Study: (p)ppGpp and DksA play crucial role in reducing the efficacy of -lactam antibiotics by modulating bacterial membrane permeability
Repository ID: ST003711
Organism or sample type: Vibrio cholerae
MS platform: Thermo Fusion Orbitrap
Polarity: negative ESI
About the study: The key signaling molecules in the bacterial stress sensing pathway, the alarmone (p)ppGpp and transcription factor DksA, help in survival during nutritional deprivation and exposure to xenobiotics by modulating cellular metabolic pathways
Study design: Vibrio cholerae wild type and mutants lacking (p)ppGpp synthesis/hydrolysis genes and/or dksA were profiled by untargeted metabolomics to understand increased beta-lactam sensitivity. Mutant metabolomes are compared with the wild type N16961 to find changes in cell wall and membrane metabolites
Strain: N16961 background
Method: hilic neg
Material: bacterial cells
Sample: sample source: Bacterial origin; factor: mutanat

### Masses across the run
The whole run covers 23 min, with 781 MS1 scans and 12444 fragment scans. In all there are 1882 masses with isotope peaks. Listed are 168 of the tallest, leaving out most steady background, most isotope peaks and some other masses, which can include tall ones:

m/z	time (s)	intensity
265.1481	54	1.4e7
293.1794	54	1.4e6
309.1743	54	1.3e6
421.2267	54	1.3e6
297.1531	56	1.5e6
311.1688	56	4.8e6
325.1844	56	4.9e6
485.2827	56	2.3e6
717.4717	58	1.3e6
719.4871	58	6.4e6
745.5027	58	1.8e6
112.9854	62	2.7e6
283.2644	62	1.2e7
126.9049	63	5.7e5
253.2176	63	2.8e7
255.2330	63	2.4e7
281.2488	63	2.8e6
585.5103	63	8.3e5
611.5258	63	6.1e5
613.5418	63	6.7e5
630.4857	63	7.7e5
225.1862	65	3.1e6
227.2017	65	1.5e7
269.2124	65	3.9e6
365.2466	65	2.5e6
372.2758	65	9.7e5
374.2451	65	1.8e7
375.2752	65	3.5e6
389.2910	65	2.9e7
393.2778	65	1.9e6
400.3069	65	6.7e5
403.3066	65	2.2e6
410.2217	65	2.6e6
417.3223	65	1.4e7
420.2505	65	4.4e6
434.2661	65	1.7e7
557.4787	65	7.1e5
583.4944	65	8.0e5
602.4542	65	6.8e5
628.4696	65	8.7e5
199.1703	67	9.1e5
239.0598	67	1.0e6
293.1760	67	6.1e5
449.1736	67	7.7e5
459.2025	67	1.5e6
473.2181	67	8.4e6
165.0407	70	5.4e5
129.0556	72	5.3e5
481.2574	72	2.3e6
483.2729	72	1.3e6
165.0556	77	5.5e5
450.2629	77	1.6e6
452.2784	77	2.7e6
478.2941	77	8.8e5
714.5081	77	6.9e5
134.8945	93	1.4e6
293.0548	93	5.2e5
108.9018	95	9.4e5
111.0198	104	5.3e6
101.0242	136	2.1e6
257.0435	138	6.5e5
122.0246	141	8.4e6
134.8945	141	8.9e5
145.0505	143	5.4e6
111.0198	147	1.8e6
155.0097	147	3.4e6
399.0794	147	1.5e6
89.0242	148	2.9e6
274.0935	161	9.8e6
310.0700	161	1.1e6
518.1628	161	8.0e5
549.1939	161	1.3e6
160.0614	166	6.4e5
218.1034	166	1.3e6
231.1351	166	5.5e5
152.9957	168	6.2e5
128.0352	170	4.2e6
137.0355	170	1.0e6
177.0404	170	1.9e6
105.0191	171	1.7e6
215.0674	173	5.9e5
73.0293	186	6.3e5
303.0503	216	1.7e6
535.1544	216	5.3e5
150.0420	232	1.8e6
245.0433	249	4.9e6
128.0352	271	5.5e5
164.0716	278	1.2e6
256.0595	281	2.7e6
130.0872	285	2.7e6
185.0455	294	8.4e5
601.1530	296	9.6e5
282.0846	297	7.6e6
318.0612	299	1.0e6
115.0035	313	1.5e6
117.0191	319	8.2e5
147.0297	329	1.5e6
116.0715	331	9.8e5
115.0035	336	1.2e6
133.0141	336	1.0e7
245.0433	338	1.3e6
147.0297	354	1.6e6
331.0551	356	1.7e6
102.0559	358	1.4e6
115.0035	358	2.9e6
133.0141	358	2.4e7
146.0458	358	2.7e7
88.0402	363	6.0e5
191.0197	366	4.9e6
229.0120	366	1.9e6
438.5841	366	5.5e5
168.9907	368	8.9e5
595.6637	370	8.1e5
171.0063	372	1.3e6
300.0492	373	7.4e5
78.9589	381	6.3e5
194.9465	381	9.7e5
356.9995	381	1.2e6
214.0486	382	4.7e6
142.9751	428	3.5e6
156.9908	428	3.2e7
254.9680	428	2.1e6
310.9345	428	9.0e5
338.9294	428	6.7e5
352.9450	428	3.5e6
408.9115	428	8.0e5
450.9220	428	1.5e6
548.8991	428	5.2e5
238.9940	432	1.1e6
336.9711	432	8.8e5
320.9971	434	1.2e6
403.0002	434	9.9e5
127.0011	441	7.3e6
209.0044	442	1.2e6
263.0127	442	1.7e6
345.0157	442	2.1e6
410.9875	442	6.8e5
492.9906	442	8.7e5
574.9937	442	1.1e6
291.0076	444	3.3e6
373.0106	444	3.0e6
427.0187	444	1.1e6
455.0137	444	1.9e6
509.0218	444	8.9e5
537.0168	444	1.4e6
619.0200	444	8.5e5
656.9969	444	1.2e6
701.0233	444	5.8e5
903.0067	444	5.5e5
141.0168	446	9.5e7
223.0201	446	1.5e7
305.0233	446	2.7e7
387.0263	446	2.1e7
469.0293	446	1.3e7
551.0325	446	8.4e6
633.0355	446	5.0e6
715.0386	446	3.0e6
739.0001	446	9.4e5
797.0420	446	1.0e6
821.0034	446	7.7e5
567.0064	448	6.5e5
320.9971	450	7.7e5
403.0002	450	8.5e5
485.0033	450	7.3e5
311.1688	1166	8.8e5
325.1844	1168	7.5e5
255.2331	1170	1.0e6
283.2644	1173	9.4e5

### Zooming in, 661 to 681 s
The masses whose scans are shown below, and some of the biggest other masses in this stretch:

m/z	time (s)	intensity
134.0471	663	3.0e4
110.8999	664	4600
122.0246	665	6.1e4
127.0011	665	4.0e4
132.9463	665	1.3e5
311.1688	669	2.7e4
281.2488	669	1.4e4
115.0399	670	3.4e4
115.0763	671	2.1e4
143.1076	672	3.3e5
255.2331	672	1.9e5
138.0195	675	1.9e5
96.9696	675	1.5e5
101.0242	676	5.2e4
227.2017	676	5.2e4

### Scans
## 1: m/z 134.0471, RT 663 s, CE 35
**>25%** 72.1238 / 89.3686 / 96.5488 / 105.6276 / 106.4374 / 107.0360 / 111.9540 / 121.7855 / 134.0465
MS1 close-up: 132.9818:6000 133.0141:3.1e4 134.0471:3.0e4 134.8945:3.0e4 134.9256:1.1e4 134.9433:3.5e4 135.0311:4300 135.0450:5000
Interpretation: The ion is C5H4N5-. This scan alone may not settle the call. Some main peaks are unassigned, so the spectrum may be mixed.

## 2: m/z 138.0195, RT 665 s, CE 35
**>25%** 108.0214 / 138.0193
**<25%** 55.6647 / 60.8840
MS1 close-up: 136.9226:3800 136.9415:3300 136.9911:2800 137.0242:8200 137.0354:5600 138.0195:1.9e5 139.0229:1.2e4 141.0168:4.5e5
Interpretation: The ion is C6H4NO3-. This scan alone may not settle the call.

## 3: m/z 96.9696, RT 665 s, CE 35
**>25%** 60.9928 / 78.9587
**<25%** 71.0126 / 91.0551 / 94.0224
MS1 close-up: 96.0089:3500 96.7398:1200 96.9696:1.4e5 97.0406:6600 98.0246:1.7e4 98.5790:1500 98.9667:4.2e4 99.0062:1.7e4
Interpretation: Ion CH2ClO3-, likely [M-H]- of CH3ClO3; structure open. This scan alone may not settle the call. (p = 0.75).
Possible structures (probability): 22% chloromethanetriol, OC(O)(O)Cl as [M-H]-; 6% Carbonic acid, O=C(O)O as [M+Cl]-; 72% something else
Peak formulas, by exact mass: 60.9928 CHO3-; 78.9587 CClO2-

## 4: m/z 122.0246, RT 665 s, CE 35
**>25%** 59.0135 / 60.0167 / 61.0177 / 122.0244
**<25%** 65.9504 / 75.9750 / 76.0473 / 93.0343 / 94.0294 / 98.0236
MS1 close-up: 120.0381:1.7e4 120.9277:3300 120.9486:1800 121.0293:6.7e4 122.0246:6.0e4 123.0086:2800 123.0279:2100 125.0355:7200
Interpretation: Ion C6H4NO2-, likely [M-H]- of C6H5NO2; structure open.

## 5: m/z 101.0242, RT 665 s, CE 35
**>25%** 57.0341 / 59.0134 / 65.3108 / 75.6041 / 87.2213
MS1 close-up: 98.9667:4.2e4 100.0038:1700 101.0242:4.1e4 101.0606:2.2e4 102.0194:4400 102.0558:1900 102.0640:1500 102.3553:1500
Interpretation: Ion formula probably C4H5O3-. (p = 0.87).
Peak formulas, by exact mass: 57.0341 C3H5O-; 59.0134 C2H3O2-

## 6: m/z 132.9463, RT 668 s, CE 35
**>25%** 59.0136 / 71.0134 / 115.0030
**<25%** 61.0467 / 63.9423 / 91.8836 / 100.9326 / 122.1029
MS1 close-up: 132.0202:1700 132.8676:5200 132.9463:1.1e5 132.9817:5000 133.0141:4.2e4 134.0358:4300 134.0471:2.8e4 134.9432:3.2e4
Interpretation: Formula: undetermined. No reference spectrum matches.

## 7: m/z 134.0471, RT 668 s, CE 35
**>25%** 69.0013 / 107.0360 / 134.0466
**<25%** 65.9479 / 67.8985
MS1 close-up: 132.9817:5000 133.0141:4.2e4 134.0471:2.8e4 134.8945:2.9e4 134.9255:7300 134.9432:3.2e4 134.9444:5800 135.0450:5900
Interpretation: The ion is C5H4N5-. This scan alone may not settle the call.

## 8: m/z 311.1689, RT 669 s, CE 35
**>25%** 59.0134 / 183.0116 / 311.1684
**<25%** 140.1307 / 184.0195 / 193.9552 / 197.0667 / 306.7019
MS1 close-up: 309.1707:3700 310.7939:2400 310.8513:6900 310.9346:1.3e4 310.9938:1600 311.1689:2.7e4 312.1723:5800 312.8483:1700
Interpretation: Ion C17H27O3S-, likely [M-H]- of C17H28O3S; structure open. (p = 0.89). Likely class: Benzene and substituted derivatives. This scan alone may not settle the call.
Possible structures for C17H28O3S [M-H]- (probability): 5% 4-undecan-3-ylbenzenesulfonic acid, CCCCCCCCC(CC)c1ccc(S(=O)(=O)O)cc1; 5% C11-LAS, CCCCCCC(CCCC)c1ccc(S(=O)(=O)O)cc1; 3% 4-undecan-4-ylbenzenesulfonic acid, CCCCCCCC(CCC)c1ccc(S(=O)(=O)O)cc1 (in silico); 3% 4-undecylbenzenesulfonic acid, CCCCCCCCCCCc1ccc(S(=O)(=O)O)cc1; 84% something else
Peak formulas, by exact mass: 59.0134 C2H3O2-; 183.0116 C8H7O3S-; 184.0195 C8H8O3S-•; 311.1684 precursor

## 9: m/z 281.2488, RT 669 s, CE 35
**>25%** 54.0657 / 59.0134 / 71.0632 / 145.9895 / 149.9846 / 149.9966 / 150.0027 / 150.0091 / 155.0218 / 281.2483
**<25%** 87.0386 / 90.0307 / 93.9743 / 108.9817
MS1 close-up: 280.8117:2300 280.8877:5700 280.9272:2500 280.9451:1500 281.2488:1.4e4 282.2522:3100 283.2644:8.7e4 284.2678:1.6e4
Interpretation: Ion formula probably C18H33O2-. This scan alone may not settle the call. Some main peaks are unassigned, so the spectrum may be mixed.

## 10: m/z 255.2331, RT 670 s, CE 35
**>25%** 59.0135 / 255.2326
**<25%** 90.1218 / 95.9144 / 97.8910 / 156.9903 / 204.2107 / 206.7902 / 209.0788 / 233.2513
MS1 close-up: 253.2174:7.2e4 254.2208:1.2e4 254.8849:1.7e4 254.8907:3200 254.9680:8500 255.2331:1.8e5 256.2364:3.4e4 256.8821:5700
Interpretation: Ion C16H31O2-, likely [M-H]- of C16H32O2; structure open. (p = 0.93).
Possible structures for C16H32O2 [M-H]- (probability): 15% Tetradecyl acetate, CCCCCCCCCCCCCCOC(C)=O; 3% tetradecan-2-yl acetate, CCCCCCCCCCCCC(C)OC(C)=O; 82% something else
Peak formulas, by exact mass: 59.0135 C2H3O2-; 255.2326 precursor

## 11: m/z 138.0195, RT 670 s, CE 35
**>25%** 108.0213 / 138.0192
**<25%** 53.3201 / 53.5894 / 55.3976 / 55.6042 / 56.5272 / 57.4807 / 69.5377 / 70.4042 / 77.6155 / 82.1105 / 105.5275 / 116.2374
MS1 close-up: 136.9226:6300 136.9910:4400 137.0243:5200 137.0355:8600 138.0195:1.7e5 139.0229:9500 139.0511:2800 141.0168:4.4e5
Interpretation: The ion is C6H4NO3-. This scan alone may not settle the call.

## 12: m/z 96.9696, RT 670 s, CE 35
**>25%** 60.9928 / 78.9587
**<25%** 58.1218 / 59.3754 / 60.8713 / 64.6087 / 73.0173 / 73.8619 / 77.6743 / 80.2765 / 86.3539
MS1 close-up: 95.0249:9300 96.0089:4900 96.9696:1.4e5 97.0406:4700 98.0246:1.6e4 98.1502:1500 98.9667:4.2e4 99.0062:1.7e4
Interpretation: Ion formula probably CH2ClO3-. This scan alone may not settle the call. (p = 0.86).
Possible structures (probability): 21% chloromethanetriol, OC(O)(O)Cl as [M-H]-; 4% Carbonic acid, O=C(O)O as [M+Cl]-; 75% something else
Peak formulas, by exact mass: 60.9928 CHO3-; 78.9587 CClO2-

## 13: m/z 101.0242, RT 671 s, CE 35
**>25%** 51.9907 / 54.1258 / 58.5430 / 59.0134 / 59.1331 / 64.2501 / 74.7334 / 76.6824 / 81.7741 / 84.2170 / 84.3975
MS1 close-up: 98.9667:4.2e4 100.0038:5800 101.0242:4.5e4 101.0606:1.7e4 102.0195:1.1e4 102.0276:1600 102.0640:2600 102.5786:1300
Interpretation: The ion is C4H5O3-. This scan alone may not settle the call. Some main peaks are unassigned, so the spectrum may be mixed.

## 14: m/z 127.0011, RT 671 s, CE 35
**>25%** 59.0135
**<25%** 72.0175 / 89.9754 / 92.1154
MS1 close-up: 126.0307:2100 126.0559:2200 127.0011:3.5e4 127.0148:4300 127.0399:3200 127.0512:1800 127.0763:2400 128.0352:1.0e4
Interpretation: Ion formula probably C3H4NaO4-. Another ion of the same compound would help confirm this. (p = 0.51).
Peak formulas, by exact mass: 59.0135 C2H3O2-

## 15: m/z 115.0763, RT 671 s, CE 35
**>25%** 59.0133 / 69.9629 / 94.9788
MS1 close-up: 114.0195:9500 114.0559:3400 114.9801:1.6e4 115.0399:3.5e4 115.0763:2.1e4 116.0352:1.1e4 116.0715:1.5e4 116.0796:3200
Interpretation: Ion formula probably C6H11O2-. This scan alone may not settle the call. The spectrum may be mixed.

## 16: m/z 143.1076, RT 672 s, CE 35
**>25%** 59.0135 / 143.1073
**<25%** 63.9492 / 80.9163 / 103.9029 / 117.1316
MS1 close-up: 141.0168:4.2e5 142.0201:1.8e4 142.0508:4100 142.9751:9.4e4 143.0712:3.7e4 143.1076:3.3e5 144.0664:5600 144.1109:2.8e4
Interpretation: The ion is C8H15O2-. (p = 0.99).
Peak formulas, by exact mass: 59.0135 C2H3O2-; 143.1073 precursor

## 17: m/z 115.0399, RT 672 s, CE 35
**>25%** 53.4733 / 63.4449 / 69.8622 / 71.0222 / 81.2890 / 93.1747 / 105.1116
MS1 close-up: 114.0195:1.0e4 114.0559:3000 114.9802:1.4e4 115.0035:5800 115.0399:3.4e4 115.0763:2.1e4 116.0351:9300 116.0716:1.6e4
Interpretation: The ion is C5H7O3-. This scan alone may not settle the call. Some main peaks are unassigned, so the spectrum may be mixed. The spectrum may be mixed.

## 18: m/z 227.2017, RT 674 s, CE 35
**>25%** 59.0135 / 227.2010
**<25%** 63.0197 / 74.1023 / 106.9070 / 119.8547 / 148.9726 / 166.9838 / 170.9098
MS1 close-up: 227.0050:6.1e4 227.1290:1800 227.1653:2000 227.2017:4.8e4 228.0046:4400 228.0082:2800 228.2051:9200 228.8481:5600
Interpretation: Ion C14H27O2-, likely [M-H]- of C14H28O2; structure open. (p = 0.93).
Possible structures for C14H28O2 [M-H]- (probability): 11% Dodecyl acetate, CCCCCCCCCCCCOC(C)=O; 10% Myristic acid, CCCCCCCCCCCCCC(=O)O; 79% something else
Peak formulas, by exact mass: 59.0135 C2H3O2-; 227.2010 precursor

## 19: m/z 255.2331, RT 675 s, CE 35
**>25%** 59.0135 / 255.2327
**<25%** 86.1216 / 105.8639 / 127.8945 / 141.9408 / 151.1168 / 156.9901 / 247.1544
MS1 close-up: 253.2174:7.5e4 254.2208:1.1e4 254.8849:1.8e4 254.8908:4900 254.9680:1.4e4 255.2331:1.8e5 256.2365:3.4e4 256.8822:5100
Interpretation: Ion C16H31O2-, likely [M-H]- of C16H32O2; structure open. (p = 0.91).
Possible structures for C16H32O2 [M-H]- (probability): 22% Tetradecyl acetate, CCCCCCCCCCCCCCOC(C)=O; 4% tetradecan-2-yl acetate, CCCCCCCCCCCCC(C)OC(C)=O; 74% something else
Peak formulas, by exact mass: 59.0135 C2H3O2-; 255.2327 precursor

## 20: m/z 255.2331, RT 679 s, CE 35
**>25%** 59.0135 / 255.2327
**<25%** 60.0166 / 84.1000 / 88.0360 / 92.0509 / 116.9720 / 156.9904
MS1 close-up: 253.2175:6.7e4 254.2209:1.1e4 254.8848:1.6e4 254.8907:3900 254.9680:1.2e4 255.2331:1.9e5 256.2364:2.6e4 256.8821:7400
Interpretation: Ion C16H31O2-, likely [M-H]- of C16H32O2; structure open. (p = 0.94).
Peak formulas, by exact mass: 59.0135 C2H3O2-; 255.2327 precursor

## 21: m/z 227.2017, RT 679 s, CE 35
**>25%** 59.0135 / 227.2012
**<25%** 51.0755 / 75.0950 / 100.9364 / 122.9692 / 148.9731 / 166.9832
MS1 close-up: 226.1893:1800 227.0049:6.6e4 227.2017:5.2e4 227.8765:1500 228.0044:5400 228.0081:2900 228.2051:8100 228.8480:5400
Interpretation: Ion C14H27O2-, likely [M-H]- of C14H28O2; structure open. (p = 0.94). Likely class: Fatty Acyls.
Possible structures for C14H28O2 [M-H]- (probability): 11% Dodecyl acetate, CCCCCCCCCCCCOC(C)=O; 10% Myristic acid, CCCCCCCCCCCCCC(=O)O; 79% something else
Peak formulas, by exact mass: 59.0135 C2H3O2-; 227.2012 precursor

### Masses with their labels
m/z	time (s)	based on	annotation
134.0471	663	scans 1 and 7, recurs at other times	probably C5H4N5- (the spectrum may be mixed) (perhaps background, or a peak's tail)
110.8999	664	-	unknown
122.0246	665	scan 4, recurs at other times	probably C6H5NO2 [M-H]- (perhaps background, or a peak's tail)
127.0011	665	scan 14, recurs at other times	tentatively C3H4NaO4- (perhaps background, or a peak's tail)
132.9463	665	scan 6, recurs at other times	unknown (perhaps background, or a peak's tail)
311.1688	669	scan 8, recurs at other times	probably C17H28O3S [M-H]- (perhaps background, or a peak's tail)
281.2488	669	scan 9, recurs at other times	tentatively C18H33O2- (the spectrum may be mixed) (perhaps background, or a peak's tail)
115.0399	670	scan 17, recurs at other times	probably C5H7O3- (the spectrum may be mixed) (perhaps background, or a peak's tail)
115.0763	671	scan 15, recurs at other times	tentatively C6H11O2- (the spectrum may be mixed) (perhaps background, or a peak's tail)
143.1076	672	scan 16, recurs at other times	C8H15O2- (perhaps background, or a peak's tail)
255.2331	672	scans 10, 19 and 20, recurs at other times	probably C16H32O2 [M-H]- (perhaps background, or a peak's tail)
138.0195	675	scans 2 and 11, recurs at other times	probably C6H4NO3- (perhaps background, or a peak's tail)
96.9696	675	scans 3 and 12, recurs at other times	probably CH3ClO3 [M-H]- (perhaps background, or a peak's tail)
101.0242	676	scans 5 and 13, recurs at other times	tentatively C4H5O3- (perhaps background, or a peak's tail)
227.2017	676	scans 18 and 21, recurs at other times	probably C14H28O2 [M-H]- (perhaps background, or a peak's tail)